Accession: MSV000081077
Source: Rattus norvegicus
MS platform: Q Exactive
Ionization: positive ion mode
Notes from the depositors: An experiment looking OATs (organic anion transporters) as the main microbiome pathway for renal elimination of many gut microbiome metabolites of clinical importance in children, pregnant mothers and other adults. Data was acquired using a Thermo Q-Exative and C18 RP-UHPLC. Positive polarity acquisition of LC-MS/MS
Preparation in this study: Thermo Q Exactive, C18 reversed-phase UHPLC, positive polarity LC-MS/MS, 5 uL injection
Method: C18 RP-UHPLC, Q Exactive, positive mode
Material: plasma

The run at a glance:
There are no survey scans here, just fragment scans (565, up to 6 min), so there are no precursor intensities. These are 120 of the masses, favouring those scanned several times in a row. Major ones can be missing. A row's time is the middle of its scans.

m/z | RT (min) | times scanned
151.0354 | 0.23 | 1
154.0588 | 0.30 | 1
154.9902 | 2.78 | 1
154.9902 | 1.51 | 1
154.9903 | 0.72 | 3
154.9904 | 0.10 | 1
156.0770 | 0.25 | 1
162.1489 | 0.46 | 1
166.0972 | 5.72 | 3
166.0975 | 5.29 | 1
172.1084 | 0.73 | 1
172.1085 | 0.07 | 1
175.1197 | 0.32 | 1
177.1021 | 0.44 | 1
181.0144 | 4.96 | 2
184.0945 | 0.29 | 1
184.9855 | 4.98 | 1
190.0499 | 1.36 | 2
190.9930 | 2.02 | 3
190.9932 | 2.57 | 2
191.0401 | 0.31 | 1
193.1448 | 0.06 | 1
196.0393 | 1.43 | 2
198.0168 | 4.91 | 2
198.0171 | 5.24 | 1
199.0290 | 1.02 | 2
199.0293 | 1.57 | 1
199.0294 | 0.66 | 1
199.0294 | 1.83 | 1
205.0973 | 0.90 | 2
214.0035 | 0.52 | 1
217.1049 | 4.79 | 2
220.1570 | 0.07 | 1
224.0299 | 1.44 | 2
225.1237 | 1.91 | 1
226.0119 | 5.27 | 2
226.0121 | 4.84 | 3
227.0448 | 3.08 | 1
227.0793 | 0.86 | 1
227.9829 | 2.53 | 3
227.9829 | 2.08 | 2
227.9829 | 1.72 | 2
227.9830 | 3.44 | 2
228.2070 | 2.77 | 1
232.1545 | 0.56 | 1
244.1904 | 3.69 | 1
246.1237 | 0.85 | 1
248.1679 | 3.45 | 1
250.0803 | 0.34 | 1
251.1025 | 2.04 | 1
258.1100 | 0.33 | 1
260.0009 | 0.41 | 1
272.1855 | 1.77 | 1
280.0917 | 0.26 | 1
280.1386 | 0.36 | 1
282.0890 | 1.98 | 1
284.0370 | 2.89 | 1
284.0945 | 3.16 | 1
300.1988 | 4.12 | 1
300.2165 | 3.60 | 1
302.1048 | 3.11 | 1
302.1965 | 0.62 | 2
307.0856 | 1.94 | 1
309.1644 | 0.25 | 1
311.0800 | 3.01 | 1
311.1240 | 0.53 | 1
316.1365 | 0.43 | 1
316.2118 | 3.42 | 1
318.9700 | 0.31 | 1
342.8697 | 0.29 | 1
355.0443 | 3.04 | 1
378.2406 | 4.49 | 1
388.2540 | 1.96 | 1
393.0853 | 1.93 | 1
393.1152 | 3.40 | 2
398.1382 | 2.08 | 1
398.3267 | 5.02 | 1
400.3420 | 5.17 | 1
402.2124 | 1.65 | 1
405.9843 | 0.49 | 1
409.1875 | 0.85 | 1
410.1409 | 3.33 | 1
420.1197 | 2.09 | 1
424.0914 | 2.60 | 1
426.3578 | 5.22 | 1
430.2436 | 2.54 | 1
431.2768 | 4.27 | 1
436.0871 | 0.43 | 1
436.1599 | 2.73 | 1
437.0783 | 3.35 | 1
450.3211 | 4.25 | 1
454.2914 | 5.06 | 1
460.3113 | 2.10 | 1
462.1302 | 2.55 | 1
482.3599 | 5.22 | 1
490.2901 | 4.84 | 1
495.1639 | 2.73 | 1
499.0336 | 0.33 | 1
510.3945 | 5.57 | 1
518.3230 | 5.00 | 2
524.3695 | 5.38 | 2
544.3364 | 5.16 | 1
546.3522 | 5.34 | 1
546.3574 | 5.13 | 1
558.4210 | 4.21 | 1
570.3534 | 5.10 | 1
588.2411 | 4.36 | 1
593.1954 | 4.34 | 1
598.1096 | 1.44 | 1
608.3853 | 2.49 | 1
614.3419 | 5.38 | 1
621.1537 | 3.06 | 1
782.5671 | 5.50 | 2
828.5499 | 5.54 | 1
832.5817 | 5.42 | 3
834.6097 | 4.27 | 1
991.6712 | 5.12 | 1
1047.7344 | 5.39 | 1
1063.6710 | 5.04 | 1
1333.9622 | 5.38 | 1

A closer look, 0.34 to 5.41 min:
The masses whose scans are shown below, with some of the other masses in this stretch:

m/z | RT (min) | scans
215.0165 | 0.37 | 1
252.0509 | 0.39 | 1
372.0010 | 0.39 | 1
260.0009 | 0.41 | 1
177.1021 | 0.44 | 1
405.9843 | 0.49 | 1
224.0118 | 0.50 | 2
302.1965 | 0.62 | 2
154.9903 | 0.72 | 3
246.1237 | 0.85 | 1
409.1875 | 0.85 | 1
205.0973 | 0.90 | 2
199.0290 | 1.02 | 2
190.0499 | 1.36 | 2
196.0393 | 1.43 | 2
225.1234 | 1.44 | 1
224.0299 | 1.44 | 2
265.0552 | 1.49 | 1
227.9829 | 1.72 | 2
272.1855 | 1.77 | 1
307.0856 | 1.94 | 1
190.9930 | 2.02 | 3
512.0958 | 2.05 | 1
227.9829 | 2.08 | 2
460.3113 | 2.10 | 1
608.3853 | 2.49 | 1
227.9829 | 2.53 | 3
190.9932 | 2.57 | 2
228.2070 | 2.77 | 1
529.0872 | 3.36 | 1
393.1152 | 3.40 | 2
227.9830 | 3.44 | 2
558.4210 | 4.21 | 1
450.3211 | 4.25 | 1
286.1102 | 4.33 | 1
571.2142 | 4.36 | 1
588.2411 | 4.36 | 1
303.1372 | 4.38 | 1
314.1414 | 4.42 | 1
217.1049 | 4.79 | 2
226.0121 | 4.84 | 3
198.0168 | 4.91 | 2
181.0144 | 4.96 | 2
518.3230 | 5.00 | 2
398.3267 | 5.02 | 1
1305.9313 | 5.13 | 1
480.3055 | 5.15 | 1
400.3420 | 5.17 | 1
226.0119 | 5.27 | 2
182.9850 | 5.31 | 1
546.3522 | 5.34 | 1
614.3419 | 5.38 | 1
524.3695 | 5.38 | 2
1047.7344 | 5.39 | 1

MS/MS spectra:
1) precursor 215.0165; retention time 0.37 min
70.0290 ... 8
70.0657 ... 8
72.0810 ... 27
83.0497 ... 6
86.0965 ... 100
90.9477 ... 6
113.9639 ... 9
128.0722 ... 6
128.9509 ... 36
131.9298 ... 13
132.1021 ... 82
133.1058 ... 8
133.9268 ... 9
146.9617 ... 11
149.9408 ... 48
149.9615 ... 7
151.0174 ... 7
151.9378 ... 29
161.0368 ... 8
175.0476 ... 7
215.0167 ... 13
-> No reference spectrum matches. No formula scored well.

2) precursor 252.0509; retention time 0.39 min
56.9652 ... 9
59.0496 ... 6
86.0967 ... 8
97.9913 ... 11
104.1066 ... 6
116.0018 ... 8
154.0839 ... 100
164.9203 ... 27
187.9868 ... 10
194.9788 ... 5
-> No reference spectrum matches. Candidate ion formulas, none certain: C6H15NNaO6S+ 0.15.

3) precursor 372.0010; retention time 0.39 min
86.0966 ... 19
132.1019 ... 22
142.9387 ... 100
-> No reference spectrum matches. No formula scored well. Fragments with one fitting formula: 132.1019 C6H14NO2+, 86.0966 C5H12N+. Possible markers: 86.0966 (leucine or isoleucine immonium).

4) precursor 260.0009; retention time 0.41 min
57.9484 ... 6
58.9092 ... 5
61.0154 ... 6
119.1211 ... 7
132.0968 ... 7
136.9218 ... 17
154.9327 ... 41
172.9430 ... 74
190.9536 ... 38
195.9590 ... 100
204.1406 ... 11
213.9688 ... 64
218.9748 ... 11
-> Likely inorganic or metal-containing ion. Confidence 0.80.

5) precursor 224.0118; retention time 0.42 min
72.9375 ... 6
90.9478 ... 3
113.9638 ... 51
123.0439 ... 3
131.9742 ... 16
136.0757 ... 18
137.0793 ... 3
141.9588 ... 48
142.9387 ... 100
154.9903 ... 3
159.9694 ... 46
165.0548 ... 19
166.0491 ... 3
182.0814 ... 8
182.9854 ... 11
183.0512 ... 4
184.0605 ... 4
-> Likely inorganic or metal-containing ion. Confidence 0.80.

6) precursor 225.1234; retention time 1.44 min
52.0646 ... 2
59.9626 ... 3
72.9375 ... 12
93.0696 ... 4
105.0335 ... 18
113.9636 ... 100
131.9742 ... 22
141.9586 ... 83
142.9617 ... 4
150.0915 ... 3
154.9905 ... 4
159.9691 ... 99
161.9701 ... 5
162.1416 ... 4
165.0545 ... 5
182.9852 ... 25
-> Ion formula C11H17N2O3+; adduct and structure open. A better scan would help confirm this. Much of the strong signal is not assigned to this ion.

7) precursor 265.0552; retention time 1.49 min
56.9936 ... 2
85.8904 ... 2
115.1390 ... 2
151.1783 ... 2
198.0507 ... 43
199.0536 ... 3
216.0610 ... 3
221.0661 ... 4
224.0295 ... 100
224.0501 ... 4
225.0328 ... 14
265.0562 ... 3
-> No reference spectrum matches. Candidate ion formulas, none certain: C13H14ClN2S+ 0.31.

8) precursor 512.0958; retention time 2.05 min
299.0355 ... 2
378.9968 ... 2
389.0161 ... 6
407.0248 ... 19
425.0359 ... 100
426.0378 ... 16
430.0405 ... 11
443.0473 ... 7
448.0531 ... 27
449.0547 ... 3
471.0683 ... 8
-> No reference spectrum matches. Candidate ion formulas, none certain: C21H23NO12P+ 0.15.

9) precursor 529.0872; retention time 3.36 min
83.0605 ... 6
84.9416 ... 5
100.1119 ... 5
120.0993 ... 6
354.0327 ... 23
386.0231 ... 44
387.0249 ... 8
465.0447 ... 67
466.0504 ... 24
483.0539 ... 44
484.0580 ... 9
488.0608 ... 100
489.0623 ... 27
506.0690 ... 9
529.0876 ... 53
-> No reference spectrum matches. No formula scored well. Fragments with one fitting formula: 100.1119 C6H14N+, 83.0605 C4H7N2+.

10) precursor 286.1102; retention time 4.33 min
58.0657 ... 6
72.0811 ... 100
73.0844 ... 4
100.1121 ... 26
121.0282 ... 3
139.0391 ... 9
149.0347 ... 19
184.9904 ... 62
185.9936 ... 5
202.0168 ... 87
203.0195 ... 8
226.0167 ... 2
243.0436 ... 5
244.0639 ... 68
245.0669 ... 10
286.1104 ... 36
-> Level 2: probenecid | C13H19NO4S | [M+H]+ | CCCN(CCC)S(=O)(=O)c1ccc(C(=O)O)cc1. Class: Benzenoids > Benzene and substituted derivatives.
Assigned peaks:
  72.0811: C4H10N+
  100.1121: C6H14N+ (*N(CCC)CCC)
  139.0391: C7H7O3+
  184.9904: C7H5O4S+ (*S(=O)(=O)c1ccc(C(=O)O)cc1)
  202.0168: C7H8NO4S+
  244.0639: C10H14NO4S+
  286.1104: C13H20NO4S+ precursor

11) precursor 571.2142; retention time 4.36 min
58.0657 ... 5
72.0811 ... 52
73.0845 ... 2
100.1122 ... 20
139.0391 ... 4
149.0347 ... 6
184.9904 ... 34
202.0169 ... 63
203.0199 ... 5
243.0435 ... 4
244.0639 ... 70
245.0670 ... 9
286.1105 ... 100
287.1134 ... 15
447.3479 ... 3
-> Elutes with scan 10, and the two masses fit one molecule, C13H19NO4S, as [M+H]+ there and [2M+H]+ here. [2M+H]+ of C13H19NO4S; probably probenecid, CCCN(CCC)S(=O)(=O)c1ccc(C(=O)O)cc1 or a near isomer. Another ion of the same compound would help confirm this. Confidence 0.74.
Assigned peaks:
  58.0657: C3H8N+
  72.0811: C4H10N+
  100.1122: C6H14N+
  149.0347: C7H5N2O2+
  184.9904: C7H5O4S+
  202.0169: C7H8NO4S+
  244.0639: C10H14NO4S+
  286.1105: C13H20NO4S+

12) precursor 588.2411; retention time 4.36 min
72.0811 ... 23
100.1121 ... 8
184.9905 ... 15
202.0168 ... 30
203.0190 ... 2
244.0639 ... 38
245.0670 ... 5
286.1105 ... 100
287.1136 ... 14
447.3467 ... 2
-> Appears at about the same time as scan 10, and together they fit one molecule, C13H19NO4S, as [M+H]+ there and [2M+NH4]+ here. [2M+NH4]+ of C13H19NO4S; probably probenecid, CCCN(CCC)S(=O)(=O)c1ccc(C(=O)O)cc1 or a near isomer. Confidence 0.75. Likely class: Benzene and substituted derivatives. Another ion of the same compound would help confirm this.
Assigned peaks:
  72.0811: C4H10N+
  100.1121: C6H14N+
  184.9905: C7H5O4S+
  202.0168: C7H8NO4S+
  244.0639: C10H14NO4S+
  286.1105: C13H20NO4S+

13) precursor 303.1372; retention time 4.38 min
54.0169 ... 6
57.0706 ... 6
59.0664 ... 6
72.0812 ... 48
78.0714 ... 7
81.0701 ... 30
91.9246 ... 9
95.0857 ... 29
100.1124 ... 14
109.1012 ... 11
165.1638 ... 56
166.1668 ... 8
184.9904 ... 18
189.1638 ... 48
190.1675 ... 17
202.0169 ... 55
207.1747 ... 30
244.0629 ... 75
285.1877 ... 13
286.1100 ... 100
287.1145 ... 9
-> Elutes with scan 10, and together they fit one molecule, C13H19NO4S, as [M+H]+ there and [M+NH4]+ here. [M+NH4]+ of C13H19NO4S; probably probenecid, CCCN(CCC)S(=O)(=O)c1ccc(C(=O)O)cc1 or a near isomer. Confidence 0.82. Likely class: Benzene and substituted derivatives.
Assigned peaks:
  57.0706: C4H9+
  72.0812: C4H10N+
  81.0701: C6H9+
  95.0857: C7H11+
  100.1124: C6H14N+
  109.1012: C8H13+
  165.1638: C12H21+
  202.0169: C7H8NO4S+
  244.0629: C10H14NO4S+
  286.1100: C13H20NO4S+
Candidates for C13H19NO4S [M+NH4]+, with the chance of each:
  probenecid, CCCN(CCC)S(=O)(=O)c1ccc(C(=O)O)cc1 (0.45)
  something else (0.55)

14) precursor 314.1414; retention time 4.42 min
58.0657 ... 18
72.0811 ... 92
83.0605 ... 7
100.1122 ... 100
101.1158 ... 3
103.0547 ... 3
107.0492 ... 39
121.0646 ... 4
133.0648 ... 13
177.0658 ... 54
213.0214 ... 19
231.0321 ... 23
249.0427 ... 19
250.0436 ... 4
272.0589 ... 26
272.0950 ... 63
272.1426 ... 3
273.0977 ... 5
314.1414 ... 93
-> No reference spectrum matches. Candidate ion formulas, none certain: C18H21ClN3+ 0.70. Top candidate: [M+H]+ of C18H20ClN3. Under C18H21ClN3+: assigned product ions: 272.0950 C15H15ClN3+, 213.0214 C12H6ClN2+, 100.1122 C6H14N+, 83.0605 C4H7N2+, 72.0811 C4H10N+, 58.0657 C3H8N+. Precursor loses C3H6 to 272.0950.

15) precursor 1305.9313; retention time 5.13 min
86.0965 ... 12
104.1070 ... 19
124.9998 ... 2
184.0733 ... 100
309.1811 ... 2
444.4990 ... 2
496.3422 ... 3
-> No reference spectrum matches. No formula scored well. Fragments with one fitting formula: 104.1070 C5H14NO+, 86.0965 C5H12N+. Possible markers: 104.1070 (choline).

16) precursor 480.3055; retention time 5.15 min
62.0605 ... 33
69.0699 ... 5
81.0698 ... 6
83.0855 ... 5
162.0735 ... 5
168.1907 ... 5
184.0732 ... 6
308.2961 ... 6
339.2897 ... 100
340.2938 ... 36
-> Best ion formula, uncertain: C23H47NO7P+. A better scan would help confirm this. Confidence 0.84.
Assigned peaks:
  62.0605: C2H8NO+
  69.0699: C5H9+
  81.0698: C6H9+
  83.0855: C6H11+
  184.0732: C5H15NO4P+
  308.2961: C20H38NO+
  339.2897: C21H39O3+

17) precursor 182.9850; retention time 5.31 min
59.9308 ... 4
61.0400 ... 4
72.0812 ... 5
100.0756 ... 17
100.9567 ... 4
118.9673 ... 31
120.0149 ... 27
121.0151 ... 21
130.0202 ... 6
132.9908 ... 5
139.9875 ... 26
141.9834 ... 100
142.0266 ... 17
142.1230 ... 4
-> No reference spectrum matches. No formula scored well.

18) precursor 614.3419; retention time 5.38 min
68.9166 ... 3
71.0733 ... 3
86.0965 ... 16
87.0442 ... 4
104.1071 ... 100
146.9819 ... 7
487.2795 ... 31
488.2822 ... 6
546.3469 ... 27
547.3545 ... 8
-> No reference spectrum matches. No formula scored well. Fragments with one fitting formula: 104.1071 C5H14NO+, 86.0965 C5H12N+. Possible markers: 104.1071 (choline), 86.0965 (leucine or isoleucine immonium).

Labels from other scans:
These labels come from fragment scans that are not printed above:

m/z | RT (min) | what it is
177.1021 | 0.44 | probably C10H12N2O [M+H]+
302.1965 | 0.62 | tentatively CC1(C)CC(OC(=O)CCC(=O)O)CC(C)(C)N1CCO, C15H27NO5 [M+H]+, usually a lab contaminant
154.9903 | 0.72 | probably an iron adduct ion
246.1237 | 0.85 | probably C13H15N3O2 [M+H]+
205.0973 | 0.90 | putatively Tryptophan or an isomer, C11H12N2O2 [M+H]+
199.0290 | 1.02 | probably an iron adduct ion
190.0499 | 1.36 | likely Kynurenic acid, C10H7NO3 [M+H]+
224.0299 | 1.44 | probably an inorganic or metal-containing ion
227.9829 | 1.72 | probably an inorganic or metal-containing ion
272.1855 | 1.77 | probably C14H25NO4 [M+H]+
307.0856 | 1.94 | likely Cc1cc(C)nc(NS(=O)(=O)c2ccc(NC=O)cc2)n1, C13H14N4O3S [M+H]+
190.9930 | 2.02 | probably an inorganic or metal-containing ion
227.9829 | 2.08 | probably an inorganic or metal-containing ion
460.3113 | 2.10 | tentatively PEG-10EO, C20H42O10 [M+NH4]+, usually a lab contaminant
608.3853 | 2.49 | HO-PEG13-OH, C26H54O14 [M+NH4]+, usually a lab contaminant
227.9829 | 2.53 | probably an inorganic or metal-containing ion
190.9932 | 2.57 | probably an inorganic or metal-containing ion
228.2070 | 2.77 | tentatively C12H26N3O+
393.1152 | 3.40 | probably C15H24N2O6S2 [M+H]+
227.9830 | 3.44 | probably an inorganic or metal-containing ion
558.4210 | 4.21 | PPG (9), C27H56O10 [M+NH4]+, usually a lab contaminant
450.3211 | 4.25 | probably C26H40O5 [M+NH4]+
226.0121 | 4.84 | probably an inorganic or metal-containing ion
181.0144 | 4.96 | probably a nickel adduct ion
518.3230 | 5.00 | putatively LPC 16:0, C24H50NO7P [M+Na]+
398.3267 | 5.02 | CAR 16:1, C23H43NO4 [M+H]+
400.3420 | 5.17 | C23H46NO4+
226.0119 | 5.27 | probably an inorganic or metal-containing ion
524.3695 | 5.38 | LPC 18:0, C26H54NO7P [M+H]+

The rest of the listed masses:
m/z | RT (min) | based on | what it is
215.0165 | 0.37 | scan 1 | unknown
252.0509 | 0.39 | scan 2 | unknown
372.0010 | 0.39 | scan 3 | unknown
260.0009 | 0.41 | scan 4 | probably an inorganic or metal-containing ion
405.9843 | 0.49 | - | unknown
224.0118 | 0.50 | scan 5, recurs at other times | probably an inorganic or metal-containing ion (perhaps background, or a peak's tail)
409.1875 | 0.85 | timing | probably [2M+H]+ of the molecule that gives 205.0973 (putatively Tryptophan or an isomer)
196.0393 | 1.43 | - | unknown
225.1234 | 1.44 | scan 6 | probably C11H17N2O3+ (the spectrum may be mixed)
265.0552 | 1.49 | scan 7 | unknown
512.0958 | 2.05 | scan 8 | unknown
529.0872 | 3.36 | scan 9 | unknown
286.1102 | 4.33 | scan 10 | putatively probenecid, C13H19NO4S [M+H]+
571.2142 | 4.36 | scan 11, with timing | probably [2M+H]+ of the molecule that gives 286.1102 (putatively probenecid)
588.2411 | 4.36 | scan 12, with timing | probably [2M+NH4]+ of the molecule that gives 286.1102 (putatively probenecid)
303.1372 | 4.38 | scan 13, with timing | probably [M+NH4]+ of the molecule that gives 286.1102 (putatively probenecid)
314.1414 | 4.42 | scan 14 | unknown
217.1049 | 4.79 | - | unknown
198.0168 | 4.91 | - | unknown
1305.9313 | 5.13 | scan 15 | unknown
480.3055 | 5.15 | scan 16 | tentatively C23H47NO7P+
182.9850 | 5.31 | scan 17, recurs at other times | unknown (perhaps background, or a peak's tail)
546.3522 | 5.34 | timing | probably [M+Na]+ of the molecule that gives 524.3695 (LPC 18:0)
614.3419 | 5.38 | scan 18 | unknown
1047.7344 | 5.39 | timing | probably [2M+H]+ of the molecule that gives 524.3695 (LPC 18:0)

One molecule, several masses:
- At 0.90 min, 2 masses probably come from one molecule, putatively Tryptophan or an isomer (C11H12N2O2): 205.0973 [M+H]+ and 409.1875 [2M+H]+.
- At 4.33 min, 4 masses probably come from one molecule, putatively probenecid (C13H19NO4S): 286.1102 [M+H]+, 303.1372 [M+NH4]+, 571.2142 [2M+H]+ and 588.2411 [2M+NH4]+.
- At 5.38 min, 3 masses probably come from one molecule, LPC 18:0 (C26H54NO7P): 524.3695 [M+H]+, 546.3522 [M+Na]+ and 1047.7344 [2M+H]+.